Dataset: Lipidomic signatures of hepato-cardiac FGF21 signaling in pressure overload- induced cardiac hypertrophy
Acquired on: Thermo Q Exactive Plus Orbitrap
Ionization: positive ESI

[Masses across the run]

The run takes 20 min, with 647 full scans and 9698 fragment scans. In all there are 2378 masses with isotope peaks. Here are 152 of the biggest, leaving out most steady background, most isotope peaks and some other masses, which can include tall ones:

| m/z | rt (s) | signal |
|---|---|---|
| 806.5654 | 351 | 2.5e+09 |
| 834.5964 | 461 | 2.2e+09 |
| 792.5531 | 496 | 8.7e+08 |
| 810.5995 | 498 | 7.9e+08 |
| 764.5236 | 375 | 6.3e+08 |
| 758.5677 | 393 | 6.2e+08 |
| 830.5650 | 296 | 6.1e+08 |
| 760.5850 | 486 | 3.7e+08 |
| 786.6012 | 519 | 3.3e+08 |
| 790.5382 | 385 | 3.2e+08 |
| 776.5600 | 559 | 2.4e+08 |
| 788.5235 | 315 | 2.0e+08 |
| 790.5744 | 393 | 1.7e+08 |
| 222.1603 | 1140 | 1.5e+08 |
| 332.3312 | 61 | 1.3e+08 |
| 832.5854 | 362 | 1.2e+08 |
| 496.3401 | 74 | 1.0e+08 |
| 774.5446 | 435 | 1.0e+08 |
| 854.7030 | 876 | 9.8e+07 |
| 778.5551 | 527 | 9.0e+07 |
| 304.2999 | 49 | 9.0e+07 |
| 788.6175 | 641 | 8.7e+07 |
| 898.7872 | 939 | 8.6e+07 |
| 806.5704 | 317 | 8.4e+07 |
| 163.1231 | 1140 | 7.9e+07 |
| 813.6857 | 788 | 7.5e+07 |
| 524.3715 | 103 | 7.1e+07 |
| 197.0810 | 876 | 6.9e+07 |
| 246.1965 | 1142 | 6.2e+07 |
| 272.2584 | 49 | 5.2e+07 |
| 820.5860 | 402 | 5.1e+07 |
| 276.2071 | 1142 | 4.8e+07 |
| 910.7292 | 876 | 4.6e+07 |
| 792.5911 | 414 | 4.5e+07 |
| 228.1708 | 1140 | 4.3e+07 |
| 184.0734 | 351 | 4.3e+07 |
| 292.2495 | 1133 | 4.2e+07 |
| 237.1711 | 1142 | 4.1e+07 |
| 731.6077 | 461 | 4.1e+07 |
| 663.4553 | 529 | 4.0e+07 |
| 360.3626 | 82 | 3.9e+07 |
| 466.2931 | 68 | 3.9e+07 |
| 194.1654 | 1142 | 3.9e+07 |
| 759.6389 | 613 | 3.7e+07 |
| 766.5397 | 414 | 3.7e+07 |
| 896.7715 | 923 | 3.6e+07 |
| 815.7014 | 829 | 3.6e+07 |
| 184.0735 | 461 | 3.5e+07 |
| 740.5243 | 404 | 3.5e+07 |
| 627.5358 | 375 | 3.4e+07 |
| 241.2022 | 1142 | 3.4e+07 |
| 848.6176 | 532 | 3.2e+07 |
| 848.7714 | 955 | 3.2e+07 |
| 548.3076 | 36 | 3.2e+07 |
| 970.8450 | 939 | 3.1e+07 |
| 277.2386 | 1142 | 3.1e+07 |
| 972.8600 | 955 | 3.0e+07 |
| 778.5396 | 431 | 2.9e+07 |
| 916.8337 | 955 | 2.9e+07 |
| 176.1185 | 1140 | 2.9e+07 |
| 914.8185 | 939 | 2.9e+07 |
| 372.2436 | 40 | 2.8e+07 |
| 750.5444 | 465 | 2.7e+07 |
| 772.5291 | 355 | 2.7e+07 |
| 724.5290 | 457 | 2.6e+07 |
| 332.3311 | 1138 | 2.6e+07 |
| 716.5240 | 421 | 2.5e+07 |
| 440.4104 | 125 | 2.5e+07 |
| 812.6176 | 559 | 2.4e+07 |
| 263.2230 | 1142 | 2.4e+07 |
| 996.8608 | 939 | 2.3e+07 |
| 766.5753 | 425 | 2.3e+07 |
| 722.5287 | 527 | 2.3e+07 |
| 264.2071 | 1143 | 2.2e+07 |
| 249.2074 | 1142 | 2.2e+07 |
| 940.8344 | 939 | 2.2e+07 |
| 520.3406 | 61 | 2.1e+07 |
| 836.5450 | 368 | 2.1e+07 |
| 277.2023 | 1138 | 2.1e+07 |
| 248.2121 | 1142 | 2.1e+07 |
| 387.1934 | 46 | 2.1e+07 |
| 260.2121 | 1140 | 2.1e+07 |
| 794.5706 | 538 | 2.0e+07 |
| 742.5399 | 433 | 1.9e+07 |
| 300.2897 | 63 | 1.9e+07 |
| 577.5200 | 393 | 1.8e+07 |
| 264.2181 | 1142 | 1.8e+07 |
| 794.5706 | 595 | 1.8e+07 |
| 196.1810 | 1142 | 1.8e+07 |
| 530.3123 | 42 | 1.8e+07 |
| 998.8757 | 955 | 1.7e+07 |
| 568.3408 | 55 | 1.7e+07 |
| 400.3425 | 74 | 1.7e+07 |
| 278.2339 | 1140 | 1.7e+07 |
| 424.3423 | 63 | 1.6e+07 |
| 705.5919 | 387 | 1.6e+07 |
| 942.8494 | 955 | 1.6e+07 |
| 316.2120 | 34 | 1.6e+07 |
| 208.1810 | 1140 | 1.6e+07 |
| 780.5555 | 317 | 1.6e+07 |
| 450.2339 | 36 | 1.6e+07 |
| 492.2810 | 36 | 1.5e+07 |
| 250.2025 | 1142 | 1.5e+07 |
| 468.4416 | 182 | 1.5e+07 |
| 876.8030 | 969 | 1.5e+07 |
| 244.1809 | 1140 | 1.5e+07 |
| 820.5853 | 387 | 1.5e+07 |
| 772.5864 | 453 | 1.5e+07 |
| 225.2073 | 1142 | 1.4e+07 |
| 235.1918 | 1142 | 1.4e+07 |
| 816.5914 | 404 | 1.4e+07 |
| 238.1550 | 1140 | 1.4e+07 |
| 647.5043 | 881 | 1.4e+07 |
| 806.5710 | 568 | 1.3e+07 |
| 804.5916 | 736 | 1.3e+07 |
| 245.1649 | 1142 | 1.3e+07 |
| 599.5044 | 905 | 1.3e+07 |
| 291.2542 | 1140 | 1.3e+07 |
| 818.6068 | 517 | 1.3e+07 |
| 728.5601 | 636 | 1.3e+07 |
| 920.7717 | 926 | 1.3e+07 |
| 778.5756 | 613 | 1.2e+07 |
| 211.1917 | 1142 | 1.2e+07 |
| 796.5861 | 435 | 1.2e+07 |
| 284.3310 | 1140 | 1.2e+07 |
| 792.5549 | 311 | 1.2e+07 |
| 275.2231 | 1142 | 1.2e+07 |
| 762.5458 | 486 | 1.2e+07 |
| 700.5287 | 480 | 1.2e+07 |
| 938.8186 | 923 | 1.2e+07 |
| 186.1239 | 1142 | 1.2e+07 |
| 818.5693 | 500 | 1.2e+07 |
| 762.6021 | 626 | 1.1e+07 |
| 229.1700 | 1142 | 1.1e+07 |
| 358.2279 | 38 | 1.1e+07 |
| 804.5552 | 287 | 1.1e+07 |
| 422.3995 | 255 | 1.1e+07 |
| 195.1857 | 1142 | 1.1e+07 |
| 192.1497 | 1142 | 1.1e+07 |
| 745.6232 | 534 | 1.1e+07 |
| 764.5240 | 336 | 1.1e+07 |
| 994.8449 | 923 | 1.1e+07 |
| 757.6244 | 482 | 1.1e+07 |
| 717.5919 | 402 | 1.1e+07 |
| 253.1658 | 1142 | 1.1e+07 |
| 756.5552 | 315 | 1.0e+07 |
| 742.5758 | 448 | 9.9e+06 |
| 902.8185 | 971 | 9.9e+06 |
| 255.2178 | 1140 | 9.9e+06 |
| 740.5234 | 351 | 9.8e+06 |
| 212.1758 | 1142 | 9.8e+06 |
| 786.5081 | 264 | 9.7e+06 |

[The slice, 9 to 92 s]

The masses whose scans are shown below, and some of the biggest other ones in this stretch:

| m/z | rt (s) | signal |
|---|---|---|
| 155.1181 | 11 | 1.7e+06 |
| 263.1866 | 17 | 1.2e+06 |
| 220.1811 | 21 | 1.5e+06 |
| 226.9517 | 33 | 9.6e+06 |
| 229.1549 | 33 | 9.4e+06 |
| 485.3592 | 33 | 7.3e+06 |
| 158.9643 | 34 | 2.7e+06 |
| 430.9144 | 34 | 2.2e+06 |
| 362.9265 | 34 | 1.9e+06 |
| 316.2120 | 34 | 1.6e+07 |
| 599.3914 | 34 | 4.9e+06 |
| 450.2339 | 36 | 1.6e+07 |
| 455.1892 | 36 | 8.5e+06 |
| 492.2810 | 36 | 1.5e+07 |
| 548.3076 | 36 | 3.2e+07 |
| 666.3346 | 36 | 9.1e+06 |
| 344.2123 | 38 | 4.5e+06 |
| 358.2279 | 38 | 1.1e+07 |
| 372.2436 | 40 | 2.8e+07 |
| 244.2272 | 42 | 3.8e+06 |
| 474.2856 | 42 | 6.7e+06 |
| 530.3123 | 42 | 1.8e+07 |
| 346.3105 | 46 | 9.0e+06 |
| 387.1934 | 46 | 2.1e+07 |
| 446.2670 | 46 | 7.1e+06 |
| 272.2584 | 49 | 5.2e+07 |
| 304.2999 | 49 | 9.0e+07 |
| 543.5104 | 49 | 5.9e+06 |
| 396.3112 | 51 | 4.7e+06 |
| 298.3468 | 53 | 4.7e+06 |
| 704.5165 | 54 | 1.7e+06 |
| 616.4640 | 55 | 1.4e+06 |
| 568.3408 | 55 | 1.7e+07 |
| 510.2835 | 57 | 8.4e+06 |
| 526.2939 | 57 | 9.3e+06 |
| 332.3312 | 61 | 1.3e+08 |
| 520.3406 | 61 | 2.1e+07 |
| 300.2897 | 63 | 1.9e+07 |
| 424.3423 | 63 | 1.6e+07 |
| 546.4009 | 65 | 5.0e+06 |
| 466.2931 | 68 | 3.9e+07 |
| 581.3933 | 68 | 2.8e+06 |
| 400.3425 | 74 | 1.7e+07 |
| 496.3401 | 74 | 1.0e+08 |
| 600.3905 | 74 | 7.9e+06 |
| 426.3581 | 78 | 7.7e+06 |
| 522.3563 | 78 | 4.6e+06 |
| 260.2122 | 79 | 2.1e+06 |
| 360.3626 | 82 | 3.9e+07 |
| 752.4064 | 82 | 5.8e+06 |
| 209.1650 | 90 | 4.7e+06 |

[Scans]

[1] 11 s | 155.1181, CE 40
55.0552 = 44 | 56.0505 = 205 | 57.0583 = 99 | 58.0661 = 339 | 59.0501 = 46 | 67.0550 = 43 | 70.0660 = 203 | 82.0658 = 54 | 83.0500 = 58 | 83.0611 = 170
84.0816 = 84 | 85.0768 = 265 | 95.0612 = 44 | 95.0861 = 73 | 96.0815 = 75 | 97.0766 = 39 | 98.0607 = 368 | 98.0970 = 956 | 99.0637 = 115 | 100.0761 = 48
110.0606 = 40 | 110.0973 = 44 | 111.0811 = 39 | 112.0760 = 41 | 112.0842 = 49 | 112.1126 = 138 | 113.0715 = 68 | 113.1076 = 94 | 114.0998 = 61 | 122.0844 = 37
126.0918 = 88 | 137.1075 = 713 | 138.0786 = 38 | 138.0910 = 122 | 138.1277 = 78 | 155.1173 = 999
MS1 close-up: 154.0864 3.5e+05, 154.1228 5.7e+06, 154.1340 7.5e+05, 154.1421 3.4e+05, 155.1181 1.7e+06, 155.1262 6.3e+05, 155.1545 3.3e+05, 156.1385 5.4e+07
Likely formula C8H14N2O ([M+H]+, ion C8H15N2O+).
Peak formulas, by exact mass: 155.1173 C8H15N2O+ (precursor) | 137.1075 C8H13N2+ loss of H2O | 126.0918 C7H12NO+ loss of CH3N | 113.1076 C6H13N2+ loss of C2H2O | 113.0715 C5H9N2O+ loss of C3H6 | 112.1126 C7H14N+ loss of HNCO | 112.0760 C6H10NO+ loss of C2H5N | 111.0811 C7H11O+ loss of CH4N2 | 110.0973 C7H12N+ loss of CH3NO | 110.0606 C6H8NO+ loss of C2H7N | 100.0761 C5H10NO+ loss of C3H5N | 98.0970 C6H12N+ loss of C2H3NO | 98.0607 C5H8NO+ loss of C3H7N | 97.0766 C5H9N2+ loss of C3H6O | 96.0815 C6H10N+ loss of C2H5NO | 95.0861 C7H11+ loss of CH4N2O | 95.0612 C5H7N2+ loss of C3H8O | 85.0768 C4H9N2+ loss of C4H6O | 84.0816 C5H10N+ loss of C3H5NO | 83.0611 C4H7N2+ loss of C4H8O | 83.0500 C5H7O+ loss of C3H8N2 | 82.0658 C5H8N+ loss of C3H7NO | 70.0660 C4H8N+ loss of C4H7NO | 67.0550 C5H7+ loss of C3H8N2O | 59.0501 C3H7O+ loss of C5H8N2 | 58.0661 C3H8N+ loss of C5H7NO | 56.0505 C3H6N+ loss of C5H9NO | 55.0552 C4H7+ loss of C4H8N2O

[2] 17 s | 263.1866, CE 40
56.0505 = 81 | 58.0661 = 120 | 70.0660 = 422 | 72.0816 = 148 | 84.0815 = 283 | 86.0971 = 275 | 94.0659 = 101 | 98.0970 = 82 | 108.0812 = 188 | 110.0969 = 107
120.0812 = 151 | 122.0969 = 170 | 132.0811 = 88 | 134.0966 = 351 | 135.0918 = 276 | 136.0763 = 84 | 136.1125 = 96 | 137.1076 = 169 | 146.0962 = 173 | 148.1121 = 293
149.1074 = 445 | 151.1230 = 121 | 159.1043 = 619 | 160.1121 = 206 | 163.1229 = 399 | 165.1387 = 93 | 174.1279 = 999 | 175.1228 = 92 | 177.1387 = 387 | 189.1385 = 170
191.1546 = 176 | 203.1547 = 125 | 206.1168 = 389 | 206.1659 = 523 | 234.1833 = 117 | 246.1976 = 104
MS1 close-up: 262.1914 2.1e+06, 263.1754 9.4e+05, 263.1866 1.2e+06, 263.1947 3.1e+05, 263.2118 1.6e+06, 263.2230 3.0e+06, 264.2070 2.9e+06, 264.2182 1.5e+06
Fragments with one fitting formula: 137.1076 C8H13N2+, 136.1125 C9H14N+, 136.0763 C8H10NO+, 132.0811 C9H10N+, 110.0969 C7H12N+, 108.0812 C7H10N+, 98.0970 C6H12N+, 94.0659 C6H8N+, 86.0971 C5H12N+, 84.0815 C5H10N+, 72.0816 C4H10N+, 70.0660 C4H8N+. Possible markers: 86.0971 (leucine or isoleucine immonium), 84.0815 (lysine or pipecolate immonium), 70.0660 (proline immonium). The spectrum may be mixed.

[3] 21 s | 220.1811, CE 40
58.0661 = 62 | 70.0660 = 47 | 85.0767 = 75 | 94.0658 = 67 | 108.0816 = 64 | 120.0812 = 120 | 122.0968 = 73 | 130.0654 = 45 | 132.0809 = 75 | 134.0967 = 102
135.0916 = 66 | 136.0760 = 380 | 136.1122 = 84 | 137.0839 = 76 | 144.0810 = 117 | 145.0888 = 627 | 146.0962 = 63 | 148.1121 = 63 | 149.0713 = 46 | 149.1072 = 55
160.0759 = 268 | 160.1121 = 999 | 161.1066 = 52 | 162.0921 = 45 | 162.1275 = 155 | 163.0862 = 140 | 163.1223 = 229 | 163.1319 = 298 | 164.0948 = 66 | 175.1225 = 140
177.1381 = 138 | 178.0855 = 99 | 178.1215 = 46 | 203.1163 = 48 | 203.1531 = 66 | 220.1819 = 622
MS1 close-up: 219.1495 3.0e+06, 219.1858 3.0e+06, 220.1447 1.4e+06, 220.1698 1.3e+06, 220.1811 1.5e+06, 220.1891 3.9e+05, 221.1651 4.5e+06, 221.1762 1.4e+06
The ion is C13H22N3+. Another ion of the same compound would help confirm this. The spectrum may be mixed.

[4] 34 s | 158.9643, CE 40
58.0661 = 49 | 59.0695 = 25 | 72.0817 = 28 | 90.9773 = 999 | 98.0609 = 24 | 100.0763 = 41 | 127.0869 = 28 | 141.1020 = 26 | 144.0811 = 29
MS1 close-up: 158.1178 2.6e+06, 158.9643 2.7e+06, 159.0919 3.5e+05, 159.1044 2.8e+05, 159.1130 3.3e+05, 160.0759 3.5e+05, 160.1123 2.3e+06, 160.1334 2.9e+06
Reads as salt cluster ion.

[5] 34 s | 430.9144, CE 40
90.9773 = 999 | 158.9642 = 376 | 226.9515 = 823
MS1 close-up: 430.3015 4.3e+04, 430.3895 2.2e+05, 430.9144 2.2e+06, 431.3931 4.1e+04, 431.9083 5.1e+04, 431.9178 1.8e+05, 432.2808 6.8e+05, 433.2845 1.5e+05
Reads as salt cluster ion.

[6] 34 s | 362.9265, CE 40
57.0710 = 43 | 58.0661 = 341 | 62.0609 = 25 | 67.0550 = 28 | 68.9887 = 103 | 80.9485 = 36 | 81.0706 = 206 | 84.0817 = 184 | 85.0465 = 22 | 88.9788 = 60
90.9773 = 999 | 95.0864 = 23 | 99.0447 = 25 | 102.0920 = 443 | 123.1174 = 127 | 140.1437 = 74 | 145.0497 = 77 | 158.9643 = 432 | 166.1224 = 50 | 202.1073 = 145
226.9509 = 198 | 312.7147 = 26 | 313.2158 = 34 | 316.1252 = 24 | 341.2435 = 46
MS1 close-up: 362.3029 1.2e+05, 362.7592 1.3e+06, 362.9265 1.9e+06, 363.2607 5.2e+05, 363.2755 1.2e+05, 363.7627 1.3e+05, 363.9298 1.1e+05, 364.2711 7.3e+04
Fragments with one fitting formula: 140.1437 C9H18N+, 123.1174 C9H15+, 102.0920 C5H12NO+, 84.0817 C5H10N+, 81.0706 C6H9+. Possible markers: 84.0817 (lysine or pipecolate immonium). The spectrum may be mixed.

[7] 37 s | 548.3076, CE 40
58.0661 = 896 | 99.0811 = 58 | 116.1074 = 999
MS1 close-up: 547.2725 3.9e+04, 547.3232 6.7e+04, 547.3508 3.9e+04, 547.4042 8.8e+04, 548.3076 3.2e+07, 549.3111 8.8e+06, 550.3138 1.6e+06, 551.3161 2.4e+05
Fragments with one fitting formula: 116.1074 C6H14NO+, 99.0811 C6H11O+.

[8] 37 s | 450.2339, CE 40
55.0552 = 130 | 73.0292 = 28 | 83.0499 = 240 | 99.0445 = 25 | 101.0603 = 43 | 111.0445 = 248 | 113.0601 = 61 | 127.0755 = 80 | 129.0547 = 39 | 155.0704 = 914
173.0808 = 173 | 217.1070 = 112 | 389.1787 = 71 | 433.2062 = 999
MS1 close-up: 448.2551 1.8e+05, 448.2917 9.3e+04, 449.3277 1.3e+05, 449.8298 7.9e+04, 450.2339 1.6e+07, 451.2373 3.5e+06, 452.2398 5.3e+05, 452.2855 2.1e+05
The ion is C20H36NO10+.
Peak formulas, by exact mass: 173.0808 C8H13O4+ | 155.0704 C8H11O3+ | 127.0755 C7H11O2+ | 113.0601 C6H9O2+ | 111.0445 C6H7O2+ | 101.0603 C5H9O2+ | 83.0499 C5H7O+ | 55.0552 C4H7+

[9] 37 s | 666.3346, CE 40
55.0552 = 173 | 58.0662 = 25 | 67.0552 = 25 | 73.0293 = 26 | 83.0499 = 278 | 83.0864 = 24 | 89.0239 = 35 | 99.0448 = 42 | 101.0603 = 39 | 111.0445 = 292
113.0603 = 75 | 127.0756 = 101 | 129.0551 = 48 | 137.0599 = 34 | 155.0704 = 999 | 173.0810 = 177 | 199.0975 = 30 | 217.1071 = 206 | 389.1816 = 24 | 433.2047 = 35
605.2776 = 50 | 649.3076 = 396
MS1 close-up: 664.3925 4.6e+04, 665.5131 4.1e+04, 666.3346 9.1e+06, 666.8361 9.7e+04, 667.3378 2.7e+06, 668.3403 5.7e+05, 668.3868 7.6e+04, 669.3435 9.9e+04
Likely formula C30H48O15 ([M+NH4]+, ion C30H52NO15+).
Peak formulas, by exact mass: 173.0810 C8H13O4+ | 155.0704 C8H11O3+ | 129.0551 C6H9O3+ | 127.0756 C7H11O2+ | 113.0603 C6H9O2+ | 111.0445 C6H7O2+ | 99.0448 C5H7O2+ | 83.0499 C5H7O+ | 55.0552 C4H7+
Chance of each structure for C30H48O15 [M+NH4]+: O=C1CCCCC(=O)OCCOCCOC(=O)CCCCC(=O)OCCOCCOC(=O)CCCCC(=O)OCCOCCO1 (in silico), p=21% | not listed, p=79%

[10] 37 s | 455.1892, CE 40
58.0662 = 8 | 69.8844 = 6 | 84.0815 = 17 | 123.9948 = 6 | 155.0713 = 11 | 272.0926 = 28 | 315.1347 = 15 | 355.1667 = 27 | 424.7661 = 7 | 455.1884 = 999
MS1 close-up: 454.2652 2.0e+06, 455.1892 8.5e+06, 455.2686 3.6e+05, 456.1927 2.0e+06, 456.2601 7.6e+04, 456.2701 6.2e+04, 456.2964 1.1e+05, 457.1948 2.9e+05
Fragments with one fitting formula: 155.0713 C8H11O3+, 84.0815 C5H10N+. Possible markers: 84.0815 (lysine or pipecolate immonium).

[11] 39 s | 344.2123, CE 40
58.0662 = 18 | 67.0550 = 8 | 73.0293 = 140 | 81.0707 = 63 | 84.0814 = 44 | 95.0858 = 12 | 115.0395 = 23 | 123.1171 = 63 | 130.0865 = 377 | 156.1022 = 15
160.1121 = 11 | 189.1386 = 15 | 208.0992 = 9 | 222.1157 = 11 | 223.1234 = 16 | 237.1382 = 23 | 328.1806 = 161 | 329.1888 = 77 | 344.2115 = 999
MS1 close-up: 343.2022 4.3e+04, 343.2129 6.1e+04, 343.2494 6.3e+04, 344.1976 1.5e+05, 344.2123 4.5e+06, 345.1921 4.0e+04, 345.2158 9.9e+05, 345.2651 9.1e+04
Fragments with one fitting formula: 123.1171 C9H15+, 115.0395 C5H7O3+, 84.0814 C5H10N+, 81.0707 C6H9+, 73.0293 C3H5O2+.

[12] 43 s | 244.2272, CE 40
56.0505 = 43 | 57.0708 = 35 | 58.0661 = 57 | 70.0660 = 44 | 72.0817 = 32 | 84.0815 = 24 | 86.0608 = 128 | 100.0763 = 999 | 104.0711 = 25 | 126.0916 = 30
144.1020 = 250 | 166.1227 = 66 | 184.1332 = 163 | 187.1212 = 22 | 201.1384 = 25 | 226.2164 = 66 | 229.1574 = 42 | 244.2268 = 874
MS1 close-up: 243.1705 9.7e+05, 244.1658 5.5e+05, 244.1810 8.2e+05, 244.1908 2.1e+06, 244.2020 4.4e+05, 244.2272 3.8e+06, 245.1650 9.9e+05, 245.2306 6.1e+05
Ranked ion formulas (unconfirmed): C14H30NO2+ 0.81. Top candidate: [M+H]+ of C14H29NO2. If C14H30NO2+: assigned product ions: 144.1020 C7H14NO2+, 100.0763 C5H10NO+, 86.0608 C4H8NO+, 70.0660 C4H8N+, 58.0661 C3H8N+, 56.0505 C3H6N+. The spectrum may be mixed.

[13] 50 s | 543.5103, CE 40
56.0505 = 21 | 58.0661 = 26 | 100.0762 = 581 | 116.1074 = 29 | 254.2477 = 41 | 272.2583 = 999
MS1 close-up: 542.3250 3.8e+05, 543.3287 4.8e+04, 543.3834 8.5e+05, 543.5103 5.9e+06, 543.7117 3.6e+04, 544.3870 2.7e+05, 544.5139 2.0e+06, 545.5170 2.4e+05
The ion is C32H67N2O4+.

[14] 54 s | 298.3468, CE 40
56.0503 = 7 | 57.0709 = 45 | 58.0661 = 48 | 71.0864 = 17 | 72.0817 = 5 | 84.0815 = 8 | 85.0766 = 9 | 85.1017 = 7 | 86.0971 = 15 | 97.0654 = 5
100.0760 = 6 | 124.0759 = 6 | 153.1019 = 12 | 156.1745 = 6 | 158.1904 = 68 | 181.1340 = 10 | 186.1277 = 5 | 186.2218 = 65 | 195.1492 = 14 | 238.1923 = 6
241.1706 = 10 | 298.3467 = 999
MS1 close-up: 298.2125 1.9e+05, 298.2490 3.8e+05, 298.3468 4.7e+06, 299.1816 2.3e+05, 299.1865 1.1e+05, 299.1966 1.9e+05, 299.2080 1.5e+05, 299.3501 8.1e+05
The ion is C20H44N+. Class: Organonitrogen compounds.
Peak formulas, by exact mass: 298.3467 C20H44N+ (precursor) | 186.2218 C12H28N+ loss of C8H16 | 158.1904 C10H24N+ loss of C10H20 | 86.0971 C5H12N+ | 85.1017 C6H13+ | 72.0817 C4H10N+ | 71.0864 C5H11+ | 58.0661 C3H8N+ | 57.0709 C4H9+

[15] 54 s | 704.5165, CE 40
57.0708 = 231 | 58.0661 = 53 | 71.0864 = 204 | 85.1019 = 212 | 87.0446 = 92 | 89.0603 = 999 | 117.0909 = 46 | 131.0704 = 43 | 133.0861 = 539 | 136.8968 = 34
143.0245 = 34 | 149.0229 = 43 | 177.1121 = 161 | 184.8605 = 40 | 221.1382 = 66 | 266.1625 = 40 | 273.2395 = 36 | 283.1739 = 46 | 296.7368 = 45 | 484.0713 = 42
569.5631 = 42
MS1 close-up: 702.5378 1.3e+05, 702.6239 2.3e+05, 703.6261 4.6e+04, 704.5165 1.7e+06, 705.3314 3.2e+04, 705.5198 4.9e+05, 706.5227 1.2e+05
[M+NH4]+ of C34H70O13; a weak lead is CCCCCCCCCCOCCOCCOCCOCCOCCOCCOCCOCCOCCOCCOCCOCCO or something close to it.
Peak formulas, by exact mass: 133.0861 C6H13O3+ | 131.0704 C6H11O3+ | 117.0909 C6H13O2+ | 89.0603 C4H9O2+ | 87.0446 C4H7O2+ | 85.1019 C6H13+ | 71.0864 C5H11+ | 57.0708 C4H9+
Chance of each structure for C34H70O13 [M+NH4]+: CCCCCCCCCCOCCOCCOCCOCCOCCOCCOCCOCCOCCOCCOCCOCCO, p=34% | not listed, p=66%

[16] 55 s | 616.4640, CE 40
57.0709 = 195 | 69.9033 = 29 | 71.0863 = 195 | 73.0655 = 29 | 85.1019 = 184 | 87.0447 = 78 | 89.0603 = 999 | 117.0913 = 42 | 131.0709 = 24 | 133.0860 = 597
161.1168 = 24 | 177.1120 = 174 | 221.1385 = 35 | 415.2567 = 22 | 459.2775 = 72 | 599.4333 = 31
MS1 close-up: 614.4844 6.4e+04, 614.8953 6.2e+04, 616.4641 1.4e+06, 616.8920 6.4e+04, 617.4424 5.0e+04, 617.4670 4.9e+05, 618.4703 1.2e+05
Likely formula C30H62O11 ([M+NH4]+, ion C30H66NO11+).
Peak formulas, by exact mass: 133.0860 C6H13O3+ | 117.0913 C6H13O2+ | 89.0603 C4H9O2+ | 87.0447 C4H7O2+ | 85.1019 C6H13+ | 71.0863 C5H11+ | 57.0709 C4H9+
Chance of each structure for C30H62O11 [M+NH4]+: CCCCCCCCCCOCCOCCOCCOCCOCCOCCOCCOCCOCCOCCO, p=46% | not listed, p=54%

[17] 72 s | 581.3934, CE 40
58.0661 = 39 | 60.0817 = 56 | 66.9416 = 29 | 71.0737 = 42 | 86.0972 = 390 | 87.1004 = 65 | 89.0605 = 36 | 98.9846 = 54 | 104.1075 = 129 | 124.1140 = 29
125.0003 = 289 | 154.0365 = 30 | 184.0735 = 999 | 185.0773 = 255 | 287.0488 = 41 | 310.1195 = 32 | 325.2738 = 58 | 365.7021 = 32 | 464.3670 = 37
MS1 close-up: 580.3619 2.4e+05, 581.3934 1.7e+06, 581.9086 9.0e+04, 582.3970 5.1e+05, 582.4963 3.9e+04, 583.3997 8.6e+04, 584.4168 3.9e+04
Likely the lipid PC 20:1 (C28H54NO8P, [M+NH4]+).
Peak formulas, by exact mass: 184.0735 C5H15NO4P+ | 125.0003 C2H6O4P+ | 104.1075 C5H14NO+ | 98.9846 H4O4P+ | 86.0972 C5H12N+ | 60.0817 C3H10N+

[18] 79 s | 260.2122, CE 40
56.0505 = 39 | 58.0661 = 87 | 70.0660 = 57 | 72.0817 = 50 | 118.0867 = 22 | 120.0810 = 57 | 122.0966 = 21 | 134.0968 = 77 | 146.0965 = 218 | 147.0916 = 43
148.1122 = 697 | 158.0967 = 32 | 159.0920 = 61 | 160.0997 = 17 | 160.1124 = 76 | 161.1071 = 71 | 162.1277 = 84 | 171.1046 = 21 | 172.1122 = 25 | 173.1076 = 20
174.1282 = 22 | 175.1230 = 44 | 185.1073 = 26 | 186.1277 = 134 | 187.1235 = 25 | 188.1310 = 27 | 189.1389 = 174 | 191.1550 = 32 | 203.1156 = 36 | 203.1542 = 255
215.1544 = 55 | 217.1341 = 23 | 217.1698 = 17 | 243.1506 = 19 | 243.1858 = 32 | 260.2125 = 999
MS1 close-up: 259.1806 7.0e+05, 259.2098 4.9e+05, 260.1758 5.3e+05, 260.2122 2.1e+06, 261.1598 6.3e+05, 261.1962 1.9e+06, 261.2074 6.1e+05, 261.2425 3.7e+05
Best ion formula, uncertain: C16H26N3+. Another ion of the same compound would help confirm this.
Peak formulas, by exact mass: 260.2125 C16H26N3+ (precursor) | 191.1550 C12H19N2+ loss of C4H7N | 189.1389 C12H17N2+ loss of C4H9N | 175.1230 C11H15N2+ loss of C5H11N | 162.1277 C11H16N+ loss of C5H10N2 | 160.1124 C11H14N+ loss of C5H12N2 | 159.0920 C10H11N2+ loss of C6H15N | 158.0967 C11H12N+ loss of C5H14N2 | 148.1122 C10H14N+ loss of C6H12N2 | 147.0916 C9H11N2+ loss of C7H15N | 146.0965 C10H12N+ loss of C6H14N2 | 72.0817 C4H10N+ loss of C12H16N2 | 70.0660 C4H8N+ loss of C12H18N2 | 58.0661 C3H8N+ | 56.0505 C3H6N+

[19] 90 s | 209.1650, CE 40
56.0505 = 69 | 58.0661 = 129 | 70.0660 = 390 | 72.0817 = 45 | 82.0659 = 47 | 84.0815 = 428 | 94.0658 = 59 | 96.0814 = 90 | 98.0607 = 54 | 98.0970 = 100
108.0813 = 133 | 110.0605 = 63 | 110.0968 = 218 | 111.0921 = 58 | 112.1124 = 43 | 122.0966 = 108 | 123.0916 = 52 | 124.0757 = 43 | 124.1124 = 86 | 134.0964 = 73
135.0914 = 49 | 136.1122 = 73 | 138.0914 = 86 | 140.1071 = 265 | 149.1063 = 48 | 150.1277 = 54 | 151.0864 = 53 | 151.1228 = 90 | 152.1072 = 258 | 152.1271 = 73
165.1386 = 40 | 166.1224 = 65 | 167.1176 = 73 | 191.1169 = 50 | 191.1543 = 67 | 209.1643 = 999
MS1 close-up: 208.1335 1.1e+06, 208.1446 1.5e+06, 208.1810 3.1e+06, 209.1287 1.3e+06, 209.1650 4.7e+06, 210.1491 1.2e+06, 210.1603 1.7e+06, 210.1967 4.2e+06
Precursor loses H2O to 191.1543, C3H6 to 167.1176. Fragments with one fitting formula: 124.1124 C8H14N+, 112.1124 C7H14N+, 111.0921 C6H11N2+, 110.0968 C7H12N+, 110.0605 C6H8NO+, 108.0813 C7H10N+, 98.0970 C6H12N+, 98.0607 C5H8NO+, 96.0814 C6H10N+, 94.0658 C6H8N+, 84.0815 C5H10N+, 82.0659 C5H8N+, 72.0817 C4H10N+, 70.0660 C4H8N+. Possible markers: 84.0815 (lysine or pipecolate immonium), 70.0660 (proline immonium).

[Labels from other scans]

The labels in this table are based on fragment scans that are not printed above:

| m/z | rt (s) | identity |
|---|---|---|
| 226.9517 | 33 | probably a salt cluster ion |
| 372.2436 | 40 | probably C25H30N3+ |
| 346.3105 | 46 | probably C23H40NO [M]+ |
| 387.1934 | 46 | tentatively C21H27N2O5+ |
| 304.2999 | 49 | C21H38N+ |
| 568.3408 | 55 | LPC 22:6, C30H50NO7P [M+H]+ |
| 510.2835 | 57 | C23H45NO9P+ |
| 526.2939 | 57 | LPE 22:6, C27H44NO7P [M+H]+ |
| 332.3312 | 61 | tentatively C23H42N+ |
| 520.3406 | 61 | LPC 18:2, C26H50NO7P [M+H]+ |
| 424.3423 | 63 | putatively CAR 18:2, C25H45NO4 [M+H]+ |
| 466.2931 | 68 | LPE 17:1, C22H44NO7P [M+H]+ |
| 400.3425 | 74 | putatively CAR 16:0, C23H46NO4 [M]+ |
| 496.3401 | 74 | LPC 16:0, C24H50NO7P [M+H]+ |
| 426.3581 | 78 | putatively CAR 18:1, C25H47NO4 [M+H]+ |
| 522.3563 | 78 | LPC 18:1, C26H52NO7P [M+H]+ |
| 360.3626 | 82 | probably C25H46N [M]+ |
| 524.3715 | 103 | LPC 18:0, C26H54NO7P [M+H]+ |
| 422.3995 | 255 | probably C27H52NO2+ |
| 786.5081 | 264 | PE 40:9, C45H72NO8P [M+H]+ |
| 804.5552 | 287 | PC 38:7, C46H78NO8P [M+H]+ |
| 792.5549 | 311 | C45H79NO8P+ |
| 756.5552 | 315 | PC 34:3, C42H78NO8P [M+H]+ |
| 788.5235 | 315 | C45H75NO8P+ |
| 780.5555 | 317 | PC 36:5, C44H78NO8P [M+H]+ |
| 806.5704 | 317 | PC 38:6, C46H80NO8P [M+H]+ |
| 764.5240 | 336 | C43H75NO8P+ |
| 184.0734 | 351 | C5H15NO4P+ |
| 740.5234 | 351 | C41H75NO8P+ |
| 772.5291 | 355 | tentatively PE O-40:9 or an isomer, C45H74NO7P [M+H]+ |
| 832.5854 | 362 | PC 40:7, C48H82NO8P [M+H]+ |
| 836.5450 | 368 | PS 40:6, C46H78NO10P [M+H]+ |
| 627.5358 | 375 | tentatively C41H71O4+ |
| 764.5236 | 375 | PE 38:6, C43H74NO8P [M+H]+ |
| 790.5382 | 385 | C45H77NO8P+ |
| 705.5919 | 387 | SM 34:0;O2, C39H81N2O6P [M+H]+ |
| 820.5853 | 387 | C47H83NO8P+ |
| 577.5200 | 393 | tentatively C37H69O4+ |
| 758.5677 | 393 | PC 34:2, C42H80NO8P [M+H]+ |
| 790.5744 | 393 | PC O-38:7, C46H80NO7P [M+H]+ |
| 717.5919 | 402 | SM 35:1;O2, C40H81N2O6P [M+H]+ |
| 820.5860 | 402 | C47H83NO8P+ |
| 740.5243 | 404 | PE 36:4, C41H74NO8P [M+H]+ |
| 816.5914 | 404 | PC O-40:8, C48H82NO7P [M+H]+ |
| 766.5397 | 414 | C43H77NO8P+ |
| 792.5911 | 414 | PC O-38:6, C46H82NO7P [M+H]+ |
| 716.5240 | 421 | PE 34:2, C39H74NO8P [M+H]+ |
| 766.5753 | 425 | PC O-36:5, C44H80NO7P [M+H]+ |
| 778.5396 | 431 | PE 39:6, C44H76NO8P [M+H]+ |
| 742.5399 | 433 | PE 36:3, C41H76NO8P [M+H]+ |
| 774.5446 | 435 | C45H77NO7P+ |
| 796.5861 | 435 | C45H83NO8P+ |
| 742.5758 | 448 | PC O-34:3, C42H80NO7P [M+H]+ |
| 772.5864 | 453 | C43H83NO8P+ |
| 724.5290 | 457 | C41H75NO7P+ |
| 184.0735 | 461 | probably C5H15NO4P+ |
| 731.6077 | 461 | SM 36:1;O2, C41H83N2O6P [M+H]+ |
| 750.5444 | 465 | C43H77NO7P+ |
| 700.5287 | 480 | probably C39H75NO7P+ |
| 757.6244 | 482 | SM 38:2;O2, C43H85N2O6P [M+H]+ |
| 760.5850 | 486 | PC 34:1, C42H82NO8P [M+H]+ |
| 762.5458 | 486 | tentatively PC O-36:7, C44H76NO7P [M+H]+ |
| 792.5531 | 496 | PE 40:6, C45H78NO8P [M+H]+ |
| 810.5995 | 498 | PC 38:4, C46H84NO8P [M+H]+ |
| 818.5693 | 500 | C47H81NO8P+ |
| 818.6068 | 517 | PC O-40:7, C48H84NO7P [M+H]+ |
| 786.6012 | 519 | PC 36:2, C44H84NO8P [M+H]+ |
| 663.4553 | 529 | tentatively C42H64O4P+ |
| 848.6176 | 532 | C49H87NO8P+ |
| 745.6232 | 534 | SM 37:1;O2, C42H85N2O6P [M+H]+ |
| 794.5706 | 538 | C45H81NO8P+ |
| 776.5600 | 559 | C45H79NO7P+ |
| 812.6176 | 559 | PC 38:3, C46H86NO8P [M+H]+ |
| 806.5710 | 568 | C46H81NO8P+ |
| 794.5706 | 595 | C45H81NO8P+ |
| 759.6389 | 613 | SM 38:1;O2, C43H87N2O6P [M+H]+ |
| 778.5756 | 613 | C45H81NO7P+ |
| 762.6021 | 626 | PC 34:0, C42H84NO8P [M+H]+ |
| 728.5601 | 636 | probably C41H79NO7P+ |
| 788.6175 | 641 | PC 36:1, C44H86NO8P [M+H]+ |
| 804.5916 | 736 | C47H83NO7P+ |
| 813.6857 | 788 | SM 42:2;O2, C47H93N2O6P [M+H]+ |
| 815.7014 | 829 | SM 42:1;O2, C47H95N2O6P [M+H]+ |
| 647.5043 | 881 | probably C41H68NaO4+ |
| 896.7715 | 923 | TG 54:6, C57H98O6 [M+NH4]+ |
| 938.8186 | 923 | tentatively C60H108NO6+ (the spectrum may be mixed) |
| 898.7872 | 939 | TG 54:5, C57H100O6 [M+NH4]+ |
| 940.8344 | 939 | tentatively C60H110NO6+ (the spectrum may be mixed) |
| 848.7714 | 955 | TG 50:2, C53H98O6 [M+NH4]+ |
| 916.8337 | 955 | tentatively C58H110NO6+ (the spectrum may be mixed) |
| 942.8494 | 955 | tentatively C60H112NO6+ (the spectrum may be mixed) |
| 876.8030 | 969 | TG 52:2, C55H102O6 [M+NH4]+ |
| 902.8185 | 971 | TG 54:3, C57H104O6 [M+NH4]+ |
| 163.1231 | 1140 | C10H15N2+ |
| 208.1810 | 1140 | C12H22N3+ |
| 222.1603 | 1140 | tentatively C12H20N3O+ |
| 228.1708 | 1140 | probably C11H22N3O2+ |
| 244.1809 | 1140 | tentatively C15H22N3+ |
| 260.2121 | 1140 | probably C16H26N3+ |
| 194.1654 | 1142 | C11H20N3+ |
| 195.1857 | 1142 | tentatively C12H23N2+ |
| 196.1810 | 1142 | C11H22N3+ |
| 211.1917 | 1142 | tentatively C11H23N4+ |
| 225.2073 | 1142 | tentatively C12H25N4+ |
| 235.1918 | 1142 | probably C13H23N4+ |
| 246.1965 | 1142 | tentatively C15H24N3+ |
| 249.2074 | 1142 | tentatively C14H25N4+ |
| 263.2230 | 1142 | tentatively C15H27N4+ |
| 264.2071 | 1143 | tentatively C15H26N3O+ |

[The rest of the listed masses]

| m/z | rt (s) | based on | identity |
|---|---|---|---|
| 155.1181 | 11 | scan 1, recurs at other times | probably C8H14N2O [M+H]+ (perhaps background, or a peak's tail) |
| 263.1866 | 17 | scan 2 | unassigned |
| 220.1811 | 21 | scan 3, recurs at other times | probably C13H22N3+ (the spectrum may be mixed) (perhaps background, or a peak's tail) |
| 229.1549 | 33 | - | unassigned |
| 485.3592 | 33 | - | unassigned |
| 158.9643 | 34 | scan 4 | probably a salt cluster ion |
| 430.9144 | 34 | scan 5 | probably a salt cluster ion |
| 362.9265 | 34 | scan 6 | unassigned |
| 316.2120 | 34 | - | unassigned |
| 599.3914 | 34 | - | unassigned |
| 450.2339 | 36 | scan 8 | C20H36NO10+ |
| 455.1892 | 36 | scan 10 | unassigned |
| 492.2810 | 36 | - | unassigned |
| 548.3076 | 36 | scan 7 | unassigned |
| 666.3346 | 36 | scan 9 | probably C30H48O15 [M+NH4]+ |
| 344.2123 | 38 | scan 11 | unassigned |
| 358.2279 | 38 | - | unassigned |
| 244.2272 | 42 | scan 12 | unassigned |
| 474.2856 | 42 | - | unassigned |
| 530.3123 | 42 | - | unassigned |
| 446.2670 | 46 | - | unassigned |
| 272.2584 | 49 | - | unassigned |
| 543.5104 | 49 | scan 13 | probably C32H67N2O4+ |
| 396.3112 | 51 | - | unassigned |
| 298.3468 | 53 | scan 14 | C20H44N+ |
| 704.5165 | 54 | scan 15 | tentatively CCCCCCCCCCOCCOCCOCCOCCOCCOCCOCCOCCOCCOCCOCCOCCO or an isomer, C34H70O13 [M+NH4]+, usually a lab contaminant |
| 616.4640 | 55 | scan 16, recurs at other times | probably C30H62O11 [M+NH4]+ (perhaps background, or a peak's tail) |
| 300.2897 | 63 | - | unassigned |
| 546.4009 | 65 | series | likely an ethoxylated polymer, in a series 44.026 Da apart in neutral mass |
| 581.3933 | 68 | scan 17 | likely PC 20:1, C28H54NO8P [M+NH4]+ |
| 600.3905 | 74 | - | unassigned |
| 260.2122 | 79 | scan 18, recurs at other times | tentatively C16H26N3+ (perhaps background, or a peak's tail) |
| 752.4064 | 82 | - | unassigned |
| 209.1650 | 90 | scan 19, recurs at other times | unassigned (perhaps background, or a peak's tail) |
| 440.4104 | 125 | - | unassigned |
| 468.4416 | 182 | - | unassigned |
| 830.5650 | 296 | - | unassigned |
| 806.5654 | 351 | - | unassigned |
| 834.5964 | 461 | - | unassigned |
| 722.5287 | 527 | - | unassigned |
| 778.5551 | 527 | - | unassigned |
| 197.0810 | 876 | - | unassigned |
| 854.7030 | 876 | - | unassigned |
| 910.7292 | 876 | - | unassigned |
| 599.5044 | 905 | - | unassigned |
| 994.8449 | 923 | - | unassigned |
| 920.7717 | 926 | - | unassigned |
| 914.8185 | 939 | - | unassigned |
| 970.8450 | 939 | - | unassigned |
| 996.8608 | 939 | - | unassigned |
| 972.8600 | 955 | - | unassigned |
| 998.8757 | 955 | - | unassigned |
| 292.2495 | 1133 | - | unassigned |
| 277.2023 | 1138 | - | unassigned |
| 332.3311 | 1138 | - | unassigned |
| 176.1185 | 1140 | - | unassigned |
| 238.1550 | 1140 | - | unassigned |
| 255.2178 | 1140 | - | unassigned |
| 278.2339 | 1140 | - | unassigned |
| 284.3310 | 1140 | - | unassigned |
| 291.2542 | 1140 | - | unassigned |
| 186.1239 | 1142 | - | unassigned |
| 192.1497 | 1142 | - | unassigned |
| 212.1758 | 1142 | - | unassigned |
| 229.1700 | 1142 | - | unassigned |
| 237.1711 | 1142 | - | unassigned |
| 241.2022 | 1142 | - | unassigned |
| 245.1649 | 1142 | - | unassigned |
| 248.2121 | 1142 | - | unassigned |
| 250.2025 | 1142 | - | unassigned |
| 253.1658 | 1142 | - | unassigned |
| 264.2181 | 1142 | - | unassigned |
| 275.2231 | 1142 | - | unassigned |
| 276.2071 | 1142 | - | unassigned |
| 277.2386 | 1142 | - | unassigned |